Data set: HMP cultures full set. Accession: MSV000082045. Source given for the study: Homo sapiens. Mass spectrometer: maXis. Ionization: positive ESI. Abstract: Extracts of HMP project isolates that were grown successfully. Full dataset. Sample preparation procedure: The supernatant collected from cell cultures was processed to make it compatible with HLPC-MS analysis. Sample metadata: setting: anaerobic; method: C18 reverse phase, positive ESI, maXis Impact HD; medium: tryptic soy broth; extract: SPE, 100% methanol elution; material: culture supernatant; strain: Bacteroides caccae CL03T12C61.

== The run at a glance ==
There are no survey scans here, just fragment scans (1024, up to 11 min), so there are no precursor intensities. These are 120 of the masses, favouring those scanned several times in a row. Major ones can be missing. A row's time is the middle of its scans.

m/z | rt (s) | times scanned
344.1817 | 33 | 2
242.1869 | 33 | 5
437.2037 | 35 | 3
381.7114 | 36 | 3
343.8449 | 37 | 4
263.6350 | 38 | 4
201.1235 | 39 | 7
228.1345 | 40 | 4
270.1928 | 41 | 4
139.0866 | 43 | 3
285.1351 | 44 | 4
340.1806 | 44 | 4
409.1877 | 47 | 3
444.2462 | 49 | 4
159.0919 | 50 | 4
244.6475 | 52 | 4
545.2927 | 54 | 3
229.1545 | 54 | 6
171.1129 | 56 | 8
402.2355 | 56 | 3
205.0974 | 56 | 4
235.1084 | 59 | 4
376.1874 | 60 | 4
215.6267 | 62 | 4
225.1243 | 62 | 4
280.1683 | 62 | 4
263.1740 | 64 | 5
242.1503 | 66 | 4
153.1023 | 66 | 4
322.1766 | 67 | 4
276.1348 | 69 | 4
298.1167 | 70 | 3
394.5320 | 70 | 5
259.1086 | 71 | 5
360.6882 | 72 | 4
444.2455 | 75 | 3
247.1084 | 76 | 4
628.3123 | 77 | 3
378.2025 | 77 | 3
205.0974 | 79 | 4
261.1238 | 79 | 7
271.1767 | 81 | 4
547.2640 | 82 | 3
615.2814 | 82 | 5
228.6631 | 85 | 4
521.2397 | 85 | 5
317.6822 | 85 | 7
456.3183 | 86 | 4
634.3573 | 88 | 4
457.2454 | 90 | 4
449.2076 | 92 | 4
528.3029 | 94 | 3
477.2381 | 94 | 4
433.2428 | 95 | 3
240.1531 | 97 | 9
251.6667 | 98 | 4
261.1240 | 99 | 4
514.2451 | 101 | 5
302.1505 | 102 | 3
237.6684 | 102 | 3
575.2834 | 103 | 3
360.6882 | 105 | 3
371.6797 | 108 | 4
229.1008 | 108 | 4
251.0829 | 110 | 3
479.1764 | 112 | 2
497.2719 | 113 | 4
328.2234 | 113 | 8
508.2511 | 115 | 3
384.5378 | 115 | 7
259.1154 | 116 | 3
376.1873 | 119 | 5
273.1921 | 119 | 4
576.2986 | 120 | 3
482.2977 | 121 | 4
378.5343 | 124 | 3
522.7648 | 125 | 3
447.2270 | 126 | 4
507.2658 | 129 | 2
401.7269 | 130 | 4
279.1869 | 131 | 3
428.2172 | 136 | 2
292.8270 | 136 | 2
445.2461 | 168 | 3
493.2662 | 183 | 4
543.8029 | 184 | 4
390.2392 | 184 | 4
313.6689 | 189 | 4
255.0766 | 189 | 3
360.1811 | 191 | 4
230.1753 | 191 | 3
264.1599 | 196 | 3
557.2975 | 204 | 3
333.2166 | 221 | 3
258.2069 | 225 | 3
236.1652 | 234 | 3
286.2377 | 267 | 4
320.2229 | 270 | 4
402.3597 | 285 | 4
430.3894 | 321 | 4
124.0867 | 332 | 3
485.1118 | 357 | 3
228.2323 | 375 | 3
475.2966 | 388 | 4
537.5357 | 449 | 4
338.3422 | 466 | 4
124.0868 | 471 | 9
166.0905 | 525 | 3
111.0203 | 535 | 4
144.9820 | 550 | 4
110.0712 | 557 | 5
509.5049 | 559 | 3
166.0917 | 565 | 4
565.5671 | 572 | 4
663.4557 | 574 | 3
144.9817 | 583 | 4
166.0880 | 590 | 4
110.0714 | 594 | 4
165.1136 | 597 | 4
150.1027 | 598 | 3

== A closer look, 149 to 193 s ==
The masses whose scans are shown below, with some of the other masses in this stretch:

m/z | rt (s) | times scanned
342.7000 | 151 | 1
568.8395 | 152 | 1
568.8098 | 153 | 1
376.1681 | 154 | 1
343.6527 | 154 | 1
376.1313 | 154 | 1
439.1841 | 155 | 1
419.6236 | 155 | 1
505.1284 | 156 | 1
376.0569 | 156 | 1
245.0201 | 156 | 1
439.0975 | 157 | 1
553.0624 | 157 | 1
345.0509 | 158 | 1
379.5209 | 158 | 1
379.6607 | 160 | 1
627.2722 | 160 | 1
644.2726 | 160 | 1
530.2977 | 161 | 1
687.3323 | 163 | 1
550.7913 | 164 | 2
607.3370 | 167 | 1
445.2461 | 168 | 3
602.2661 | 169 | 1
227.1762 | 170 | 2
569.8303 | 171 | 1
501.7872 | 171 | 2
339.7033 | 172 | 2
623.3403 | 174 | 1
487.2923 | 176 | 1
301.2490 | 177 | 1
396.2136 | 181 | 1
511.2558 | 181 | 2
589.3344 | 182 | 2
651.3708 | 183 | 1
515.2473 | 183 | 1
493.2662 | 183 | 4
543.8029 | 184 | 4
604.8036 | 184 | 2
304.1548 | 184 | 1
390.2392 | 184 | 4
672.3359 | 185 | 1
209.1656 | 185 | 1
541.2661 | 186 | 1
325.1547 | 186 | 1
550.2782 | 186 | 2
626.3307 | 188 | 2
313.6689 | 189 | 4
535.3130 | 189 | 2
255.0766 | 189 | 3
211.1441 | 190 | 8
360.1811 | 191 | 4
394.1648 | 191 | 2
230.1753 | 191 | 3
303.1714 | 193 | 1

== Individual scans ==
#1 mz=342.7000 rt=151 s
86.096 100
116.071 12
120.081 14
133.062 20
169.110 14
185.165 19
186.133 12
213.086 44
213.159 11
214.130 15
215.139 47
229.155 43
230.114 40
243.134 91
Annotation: Low-mass fragments fit 116.071 C5H10NO2+, 86.096 C5H12N+. Commonly read as 86.096 (leucine or isoleucine immonium), though other structures fit.

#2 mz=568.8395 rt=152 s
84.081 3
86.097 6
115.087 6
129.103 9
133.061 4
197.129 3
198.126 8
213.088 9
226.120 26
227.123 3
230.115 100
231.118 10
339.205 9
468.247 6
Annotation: Low-mass fragments fit 115.087 C5H11N2O+, 86.097 C5H12N+.

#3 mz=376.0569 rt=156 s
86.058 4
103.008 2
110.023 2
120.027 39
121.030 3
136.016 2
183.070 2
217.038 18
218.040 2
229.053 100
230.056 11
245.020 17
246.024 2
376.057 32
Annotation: Unknown.

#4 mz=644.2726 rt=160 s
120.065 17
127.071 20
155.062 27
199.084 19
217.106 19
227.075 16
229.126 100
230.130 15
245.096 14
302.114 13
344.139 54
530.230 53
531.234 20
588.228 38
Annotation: Not annotated.

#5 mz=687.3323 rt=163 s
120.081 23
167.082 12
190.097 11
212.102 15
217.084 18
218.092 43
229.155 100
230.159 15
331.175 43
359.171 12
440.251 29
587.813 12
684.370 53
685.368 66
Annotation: No confident match or formula.

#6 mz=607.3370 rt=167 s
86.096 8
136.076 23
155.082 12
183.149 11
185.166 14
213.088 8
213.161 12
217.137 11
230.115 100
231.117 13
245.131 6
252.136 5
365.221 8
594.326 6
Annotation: Low-mass fragments fit 136.076 C8H10NO+, 86.096 C5H12N+. Commonly read as 136.076 (tyrosine immonium), though other structures fit.

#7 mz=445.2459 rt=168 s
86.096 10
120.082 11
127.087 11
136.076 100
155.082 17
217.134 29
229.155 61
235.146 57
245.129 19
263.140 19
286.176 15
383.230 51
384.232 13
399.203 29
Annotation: Neutral losses: C2H6O to 399.203. Low-mass fragments fit 127.087 C6H11N2O+, 86.096 C5H12N+.

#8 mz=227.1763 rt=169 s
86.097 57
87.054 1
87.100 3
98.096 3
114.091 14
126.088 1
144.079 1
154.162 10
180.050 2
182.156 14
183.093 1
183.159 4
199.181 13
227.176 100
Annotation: Likely formula C12H22N2O2 ([M+H]+, ion C12H23N2O2+). A better scan would help confirm this.
Candidates for C12H22N2O2 [M+H]+, with the chance of each:
Cyclo(L-leucyl-leucyl), CC(C)CC1NC(=O)C(CC(C)C)NC1=O 30%
Cyclo-(Leu-Ile), CCC(C)C1N=C(O)C(CC(C)C)N=C1O 9%
cyclo(L-isoleucyl-isoleucyl), CCC(C)C1NC(=O)C(C(C)CC)NC1=O 5%
none of these 56%
Annotated peaks:
86.097 = C5H12N+ (C7H11NO2 lost)
98.096 = C6H12N+ (C6H11NO2 lost)
114.091 = C6H12NO+ (C6H11NO lost)
199.181 = C11H23N2O+ (CO lost)
227.176 = precursor

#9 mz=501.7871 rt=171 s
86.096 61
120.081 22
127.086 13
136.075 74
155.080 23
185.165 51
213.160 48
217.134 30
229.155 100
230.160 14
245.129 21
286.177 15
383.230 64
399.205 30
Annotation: Low-mass fragments fit 86.096 C5H12N+. Commonly read as 86.096 (leucine or isoleucine immonium), though other structures fit.

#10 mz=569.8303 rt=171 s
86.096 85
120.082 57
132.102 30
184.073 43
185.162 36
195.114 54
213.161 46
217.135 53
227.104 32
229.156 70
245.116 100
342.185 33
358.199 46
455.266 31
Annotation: Low-mass fragments fit 86.096 C5H12N+.

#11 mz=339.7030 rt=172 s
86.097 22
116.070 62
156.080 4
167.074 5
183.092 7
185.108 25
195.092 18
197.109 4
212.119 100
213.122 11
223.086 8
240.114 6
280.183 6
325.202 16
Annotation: Low-mass fragments fit 116.070 C5H10NO2+, 86.097 C5H12N+. Commonly read as 86.097 (leucine or isoleucine immonium), though other structures fit.

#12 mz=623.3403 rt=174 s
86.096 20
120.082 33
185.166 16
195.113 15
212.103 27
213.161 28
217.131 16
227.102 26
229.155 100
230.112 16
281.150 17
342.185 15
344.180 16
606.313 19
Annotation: Ion formula probably C29H47N6O9+.
Annotated peaks:
86.096 = C5H12N+
185.166 = C10H21N2O+
195.113 = C10H15N2O2+
212.103 = C9H14N3O3+
213.161 = C11H21N2O2+
229.155 = C11H21N2O3+
606.313 = C29H44N5O9+ (NH3 lost)

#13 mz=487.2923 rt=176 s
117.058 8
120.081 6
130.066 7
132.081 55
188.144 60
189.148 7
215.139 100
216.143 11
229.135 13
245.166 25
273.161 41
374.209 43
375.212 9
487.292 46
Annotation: Likely formula C26H38N4O5 ([M+H]+, ion C26H39N4O5+).
Annotated peaks:
130.066 = C9H8N+
132.081 = C9H10N+
188.144 = C13H18N+
215.139 = C10H19N2O3+
229.135 = C14H17N2O+
245.166 = C15H21N2O+
273.161 = C16H21N2O2+
487.292 = precursor

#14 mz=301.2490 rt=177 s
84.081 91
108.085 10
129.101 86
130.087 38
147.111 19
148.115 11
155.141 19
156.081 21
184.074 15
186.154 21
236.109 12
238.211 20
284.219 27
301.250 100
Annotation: Likely formula C16H32N2O3 ([M+H]+, ion C16H33N2O3+).

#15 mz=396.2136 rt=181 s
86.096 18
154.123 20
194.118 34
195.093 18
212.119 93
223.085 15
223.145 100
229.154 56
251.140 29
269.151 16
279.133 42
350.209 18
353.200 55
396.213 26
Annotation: Likely formula C19H29N3O6 ([M+H]+, ion C19H30N3O6+). A better scan would help confirm this.
Annotated peaks:
86.096 = C5H12N+
154.123 = C9H16NO+
194.118 = C11H16NO2+
195.093 = C13H11N2+
212.119 = C13H14N3+
223.085 = C11H13NO4+•
223.145 = C12H19N2O2+ (C7H11NO4 lost)
229.154 = C11H21N2O3+ (C8H9NO3 lost)
251.140 = C13H19N2O3+ (C6H11NO3 lost)
269.151 = C13H21N2O4+ (C6H9NO2 lost)
279.133 = C14H19N2O4+ (C5H11NO2 lost)
350.209 = C18H28N3O4+ (CH2O2 lost)
396.213 = precursor

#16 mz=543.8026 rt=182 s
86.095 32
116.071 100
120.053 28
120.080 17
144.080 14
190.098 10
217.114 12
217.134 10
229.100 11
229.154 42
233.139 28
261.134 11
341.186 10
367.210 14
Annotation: Low-mass fragments fit 144.080 C10H10N+, 116.071 C5H10NO2+, 86.095 C5H12N+. Commonly read as 86.095 (leucine or isoleucine immonium), though other structures fit.

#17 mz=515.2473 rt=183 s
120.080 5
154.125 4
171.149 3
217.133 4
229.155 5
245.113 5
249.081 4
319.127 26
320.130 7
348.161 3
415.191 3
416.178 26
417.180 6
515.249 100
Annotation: Likely formula C24H36N4O7 ([M+Na]+, ion C24H36N4NaO7+). This ion alone may not settle the call.
Annotated peaks:
171.149 = C9H19N2O+
245.113 = C10H17N2O5+
249.081 = C5H14N4NaO6+
348.161 = C22H22NO3+
515.249 = precursor

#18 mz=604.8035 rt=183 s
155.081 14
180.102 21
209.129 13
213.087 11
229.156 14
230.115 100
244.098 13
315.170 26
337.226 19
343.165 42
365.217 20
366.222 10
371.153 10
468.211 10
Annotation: Not annotated.

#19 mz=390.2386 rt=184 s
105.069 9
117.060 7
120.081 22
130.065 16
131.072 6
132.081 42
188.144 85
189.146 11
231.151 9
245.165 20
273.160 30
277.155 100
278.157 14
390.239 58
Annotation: Ion formula probably C21H32N3O4+.
Annotated peaks:
105.069 = C8H9+
130.065 = C9H8N+
132.081 = C9H10N+
188.144 = C13H18N+
231.151 = C14H19N2O+ (C7H13NO3 lost)
245.165 = C15H21N2O+ (C6H11NO3 lost)
273.160 = C16H21N2O2+ (C5H11NO2 lost)
277.155 = C15H21N2O3+ (C6H11NO lost)
390.239 = precursor

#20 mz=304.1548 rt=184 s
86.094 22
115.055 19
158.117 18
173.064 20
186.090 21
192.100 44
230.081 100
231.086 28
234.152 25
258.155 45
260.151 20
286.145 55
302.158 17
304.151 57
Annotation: Neutral losses: H2O to 286.145. Low-mass fragments fit 115.055 C9H7+.

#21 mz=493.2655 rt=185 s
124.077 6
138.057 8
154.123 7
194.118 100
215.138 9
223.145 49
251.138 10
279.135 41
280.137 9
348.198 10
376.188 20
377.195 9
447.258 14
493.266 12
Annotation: Elutes with scan 17, and the two masses fit one molecule, C24H36N4O7, as [M+Na]+ there and [M+H]+ here. That would make the ion C24H37N4O7+.
Annotated peaks:
124.077 = C7H10NO+
154.123 = C9H16NO+
194.118 = C11H16NO2+
215.138 = C10H19N2O3+
223.145 = C12H19N2O2+
251.138 = C13H19N2O3+
279.135 = C14H19N2O4+
348.198 = C23H26NO2+
376.188 = C19H26N3O5+ (C5H11NO2 lost)
447.258 = C23H35N4O5+ (CH2O2 lost)
493.266 = precursor

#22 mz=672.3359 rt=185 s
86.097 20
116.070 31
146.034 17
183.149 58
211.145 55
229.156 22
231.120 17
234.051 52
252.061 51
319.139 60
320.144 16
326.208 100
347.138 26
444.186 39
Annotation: Low-mass fragments fit 116.070 C5H10NO2+, 86.097 C5H12N+. Commonly read as 86.097 (leucine or isoleucine immonium), though other structures fit.

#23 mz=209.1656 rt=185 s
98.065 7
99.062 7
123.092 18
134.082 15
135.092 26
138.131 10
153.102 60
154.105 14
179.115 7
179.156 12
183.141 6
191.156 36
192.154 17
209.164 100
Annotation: Ion formula C12H21N2O+; adduct and structure open. A better scan would help confirm this.

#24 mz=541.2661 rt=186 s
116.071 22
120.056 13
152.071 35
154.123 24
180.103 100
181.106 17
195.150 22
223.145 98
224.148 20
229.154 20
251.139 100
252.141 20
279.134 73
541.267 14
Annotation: Low-mass fragments fit 116.071 C5H10NO2+.

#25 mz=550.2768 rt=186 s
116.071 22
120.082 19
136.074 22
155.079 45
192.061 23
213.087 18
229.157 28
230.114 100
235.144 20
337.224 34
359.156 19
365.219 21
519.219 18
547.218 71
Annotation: Low-mass fragments fit 116.071 C5H10NO2+.

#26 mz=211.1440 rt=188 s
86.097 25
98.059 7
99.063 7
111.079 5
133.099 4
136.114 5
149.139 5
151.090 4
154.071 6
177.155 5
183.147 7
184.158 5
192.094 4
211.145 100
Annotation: Likely formula C11H18N2O2 ([M+H]+, ion C11H19N2O2+).

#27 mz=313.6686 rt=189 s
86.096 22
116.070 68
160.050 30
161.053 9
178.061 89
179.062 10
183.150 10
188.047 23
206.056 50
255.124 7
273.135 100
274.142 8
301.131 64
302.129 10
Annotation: Low-mass fragments fit 86.096 C5H12N+. Commonly read as 86.096 (leucine or isoleucine immonium), though other structures fit.

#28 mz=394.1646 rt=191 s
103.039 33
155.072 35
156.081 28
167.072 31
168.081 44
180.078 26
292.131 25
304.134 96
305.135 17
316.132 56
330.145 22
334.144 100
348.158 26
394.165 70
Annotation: Ion formula probably C23H24NO5+.
Annotated peaks:
103.039 = C4H7O3+
155.072 = C11H9N+•
156.081 = C11H10N+
167.072 = C12H9N+•
168.081 = C12H10N+
180.078 = C10H12O3+•
304.134 = C20H18NO2+ (C3H6O3 lost)
316.132 = C21H18NO2+ (C2H6O3 lost)
330.145 = C19H22O5+•
334.144 = C21H20NO3+ (C2H4O2 lost)
348.158 = C22H22NO3+ (CH2O2 lost)
394.165 = precursor

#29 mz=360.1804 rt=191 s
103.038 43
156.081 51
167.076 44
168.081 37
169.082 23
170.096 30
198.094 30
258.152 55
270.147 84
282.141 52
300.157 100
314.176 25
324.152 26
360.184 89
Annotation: Neutral losses: CH2O2 to 314.176. Low-mass fragments fit 156.081 C11H10N+.

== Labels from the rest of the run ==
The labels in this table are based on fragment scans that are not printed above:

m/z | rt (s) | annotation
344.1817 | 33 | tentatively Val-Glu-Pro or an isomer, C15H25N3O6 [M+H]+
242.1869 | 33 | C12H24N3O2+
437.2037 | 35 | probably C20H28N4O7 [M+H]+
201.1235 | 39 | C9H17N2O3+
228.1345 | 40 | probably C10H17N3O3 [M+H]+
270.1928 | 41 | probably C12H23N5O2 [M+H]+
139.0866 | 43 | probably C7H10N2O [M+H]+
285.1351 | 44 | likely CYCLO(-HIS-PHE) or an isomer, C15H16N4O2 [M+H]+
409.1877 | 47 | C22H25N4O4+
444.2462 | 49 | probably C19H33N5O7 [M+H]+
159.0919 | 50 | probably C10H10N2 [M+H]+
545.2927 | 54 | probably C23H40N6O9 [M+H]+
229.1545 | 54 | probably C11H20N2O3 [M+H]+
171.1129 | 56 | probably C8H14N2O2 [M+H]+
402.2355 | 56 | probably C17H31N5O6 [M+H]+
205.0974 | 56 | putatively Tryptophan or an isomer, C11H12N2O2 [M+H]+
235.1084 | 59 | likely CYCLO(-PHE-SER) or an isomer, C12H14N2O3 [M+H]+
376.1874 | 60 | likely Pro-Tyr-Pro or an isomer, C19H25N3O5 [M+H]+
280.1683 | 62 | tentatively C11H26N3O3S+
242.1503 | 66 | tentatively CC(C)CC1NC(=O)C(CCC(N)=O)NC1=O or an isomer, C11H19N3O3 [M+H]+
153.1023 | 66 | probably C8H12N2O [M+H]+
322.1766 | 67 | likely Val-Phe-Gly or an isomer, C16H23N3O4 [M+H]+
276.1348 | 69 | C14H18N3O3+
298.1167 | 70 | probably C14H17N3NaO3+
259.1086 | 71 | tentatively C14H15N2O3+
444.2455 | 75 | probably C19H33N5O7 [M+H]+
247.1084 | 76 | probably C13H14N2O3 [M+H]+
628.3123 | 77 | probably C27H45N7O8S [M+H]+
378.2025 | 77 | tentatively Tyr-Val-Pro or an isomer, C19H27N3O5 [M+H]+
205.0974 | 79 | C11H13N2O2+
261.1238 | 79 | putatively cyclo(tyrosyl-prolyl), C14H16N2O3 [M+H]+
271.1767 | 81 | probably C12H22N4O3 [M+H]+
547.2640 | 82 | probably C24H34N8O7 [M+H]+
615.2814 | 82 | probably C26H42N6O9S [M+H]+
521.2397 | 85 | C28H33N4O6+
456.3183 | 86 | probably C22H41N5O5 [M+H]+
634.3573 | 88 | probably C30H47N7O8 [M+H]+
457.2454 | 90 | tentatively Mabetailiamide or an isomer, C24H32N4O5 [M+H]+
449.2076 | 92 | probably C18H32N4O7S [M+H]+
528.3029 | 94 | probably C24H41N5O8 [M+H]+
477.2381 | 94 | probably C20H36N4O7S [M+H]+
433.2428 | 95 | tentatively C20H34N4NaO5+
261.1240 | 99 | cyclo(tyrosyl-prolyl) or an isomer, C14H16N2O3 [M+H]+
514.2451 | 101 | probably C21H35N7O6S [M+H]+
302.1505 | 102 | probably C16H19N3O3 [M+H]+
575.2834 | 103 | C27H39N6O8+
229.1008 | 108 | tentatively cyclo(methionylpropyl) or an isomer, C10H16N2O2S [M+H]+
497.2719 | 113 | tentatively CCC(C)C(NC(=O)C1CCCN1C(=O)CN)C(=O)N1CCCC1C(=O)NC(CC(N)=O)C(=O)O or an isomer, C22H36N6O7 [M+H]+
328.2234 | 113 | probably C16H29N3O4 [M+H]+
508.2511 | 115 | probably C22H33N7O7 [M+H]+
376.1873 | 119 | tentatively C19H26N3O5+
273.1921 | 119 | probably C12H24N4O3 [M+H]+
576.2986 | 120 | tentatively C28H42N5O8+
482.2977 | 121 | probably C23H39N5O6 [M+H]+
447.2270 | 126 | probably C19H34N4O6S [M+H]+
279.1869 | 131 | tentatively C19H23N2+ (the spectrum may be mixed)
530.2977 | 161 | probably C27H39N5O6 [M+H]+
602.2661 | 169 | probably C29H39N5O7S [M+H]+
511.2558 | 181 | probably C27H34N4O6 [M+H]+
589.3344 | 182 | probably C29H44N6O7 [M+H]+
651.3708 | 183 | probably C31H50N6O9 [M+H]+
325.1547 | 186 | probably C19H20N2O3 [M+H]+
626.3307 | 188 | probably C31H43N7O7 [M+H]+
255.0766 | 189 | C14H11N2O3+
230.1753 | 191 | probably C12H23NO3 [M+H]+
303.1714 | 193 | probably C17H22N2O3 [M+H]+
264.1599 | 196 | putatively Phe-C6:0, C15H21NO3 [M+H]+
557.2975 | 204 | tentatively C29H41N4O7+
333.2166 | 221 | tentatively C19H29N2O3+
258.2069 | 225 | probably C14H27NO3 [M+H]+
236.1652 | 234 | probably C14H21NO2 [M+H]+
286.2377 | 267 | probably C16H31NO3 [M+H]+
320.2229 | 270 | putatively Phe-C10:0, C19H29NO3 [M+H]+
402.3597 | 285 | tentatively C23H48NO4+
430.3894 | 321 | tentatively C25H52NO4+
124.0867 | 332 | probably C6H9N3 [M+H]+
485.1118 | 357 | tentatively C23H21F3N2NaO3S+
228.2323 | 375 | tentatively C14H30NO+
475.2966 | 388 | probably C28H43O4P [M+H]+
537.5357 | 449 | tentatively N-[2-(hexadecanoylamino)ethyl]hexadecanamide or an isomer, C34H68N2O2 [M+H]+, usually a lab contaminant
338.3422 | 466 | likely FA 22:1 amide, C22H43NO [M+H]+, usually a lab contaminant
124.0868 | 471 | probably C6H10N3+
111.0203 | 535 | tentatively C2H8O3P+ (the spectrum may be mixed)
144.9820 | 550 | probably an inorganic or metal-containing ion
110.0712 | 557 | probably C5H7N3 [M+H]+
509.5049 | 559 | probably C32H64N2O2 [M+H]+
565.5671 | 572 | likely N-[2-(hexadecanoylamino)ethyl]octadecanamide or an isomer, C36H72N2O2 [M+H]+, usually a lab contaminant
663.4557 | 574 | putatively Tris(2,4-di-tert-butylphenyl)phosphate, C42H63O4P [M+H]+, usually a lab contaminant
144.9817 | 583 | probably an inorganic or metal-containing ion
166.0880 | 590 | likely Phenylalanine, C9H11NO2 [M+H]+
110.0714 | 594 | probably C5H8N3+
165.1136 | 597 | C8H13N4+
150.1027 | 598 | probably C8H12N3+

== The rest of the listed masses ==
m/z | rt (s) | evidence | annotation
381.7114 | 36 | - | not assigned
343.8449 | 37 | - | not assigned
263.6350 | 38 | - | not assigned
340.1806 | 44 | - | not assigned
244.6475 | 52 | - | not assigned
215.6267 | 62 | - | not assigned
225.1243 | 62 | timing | probably [M+H-NH3]+ of the molecule that gives 242.1503 (tentatively CC(C)CC1NC(=O)C(CCC(N)=O)NC1=O or an isomer)
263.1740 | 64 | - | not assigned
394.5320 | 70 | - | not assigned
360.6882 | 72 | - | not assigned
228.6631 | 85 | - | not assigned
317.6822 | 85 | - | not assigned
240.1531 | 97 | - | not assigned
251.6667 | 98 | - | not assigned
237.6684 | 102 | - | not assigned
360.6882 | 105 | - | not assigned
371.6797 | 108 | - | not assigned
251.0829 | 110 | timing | probably [M+Na]+ of the molecule that gives 229.1008 (tentatively cyclo(methionylpropyl) or an isomer)
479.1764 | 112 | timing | probably [2M+Na]+ of the molecule that gives 229.1008 (tentatively cyclo(methionylpropyl) or an isomer)
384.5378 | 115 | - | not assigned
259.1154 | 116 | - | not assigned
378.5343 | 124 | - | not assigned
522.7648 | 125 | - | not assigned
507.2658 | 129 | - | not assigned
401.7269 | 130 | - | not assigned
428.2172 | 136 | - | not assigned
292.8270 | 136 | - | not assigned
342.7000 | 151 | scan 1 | not assigned
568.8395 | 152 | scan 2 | not assigned
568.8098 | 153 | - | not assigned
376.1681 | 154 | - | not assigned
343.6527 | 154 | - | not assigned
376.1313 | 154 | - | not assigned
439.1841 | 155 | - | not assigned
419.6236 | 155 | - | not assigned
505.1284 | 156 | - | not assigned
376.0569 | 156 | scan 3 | not assigned
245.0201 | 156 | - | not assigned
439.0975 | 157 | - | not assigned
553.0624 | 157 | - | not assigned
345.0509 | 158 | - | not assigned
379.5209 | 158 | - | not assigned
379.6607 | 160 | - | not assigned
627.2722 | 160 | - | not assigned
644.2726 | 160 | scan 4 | not assigned
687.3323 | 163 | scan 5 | not assigned
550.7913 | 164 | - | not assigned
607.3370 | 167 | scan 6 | not assigned
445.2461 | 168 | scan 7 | not assigned
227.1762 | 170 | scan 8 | probably C12H22N2O2 [M+H]+
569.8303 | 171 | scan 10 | not assigned
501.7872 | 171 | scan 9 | not assigned
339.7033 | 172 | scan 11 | not assigned
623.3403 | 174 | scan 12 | tentatively C29H47N6O9+
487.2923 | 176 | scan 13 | probably C26H38N4O5 [M+H]+
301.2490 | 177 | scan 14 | probably C16H32N2O3 [M+H]+
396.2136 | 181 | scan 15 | probably C19H29N3O6 [M+H]+
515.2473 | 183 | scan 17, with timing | probably [M+Na]+ of the molecule that gives 493.2662 (C24H36N4O7)
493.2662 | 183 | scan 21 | probably C24H36N4O7 [M+H]+
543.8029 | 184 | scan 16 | not assigned
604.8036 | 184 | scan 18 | not assigned
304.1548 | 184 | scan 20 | not assigned
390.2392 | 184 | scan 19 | tentatively C21H32N3O4+
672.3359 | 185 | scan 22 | not assigned
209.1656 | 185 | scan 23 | probably C12H21N2O+
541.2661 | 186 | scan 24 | not assigned
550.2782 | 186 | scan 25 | not assigned
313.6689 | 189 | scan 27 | not assigned
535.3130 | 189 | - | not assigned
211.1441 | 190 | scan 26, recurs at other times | probably C11H18N2O2 [M+H]+ (perhaps background, or a peak's tail)
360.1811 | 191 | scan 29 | not assigned
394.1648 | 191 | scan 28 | tentatively C23H24NO5+
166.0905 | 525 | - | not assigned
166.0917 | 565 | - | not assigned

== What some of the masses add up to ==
- At 66 s, 2 masses probably come from one molecule, tentatively CC(C)CC1NC(=O)C(CCC(N)=O)NC1=O or an isomer (C11H19N3O3): 242.1503 [M+H]+ and 225.1243 [M+H-NH3]+.
- At 108 s, 3 masses probably come from one molecule, tentatively cyclo(methionylpropyl) or an isomer (C10H16N2O2S): 229.1008 [M+H]+, 251.0829 [M+Na]+ and 479.1764 [2M+Na]+.
- At 183 s, 2 masses probably come from one molecule, C24H36N4O7: 493.2662 [M+H]+ and 515.2473 [M+Na]+.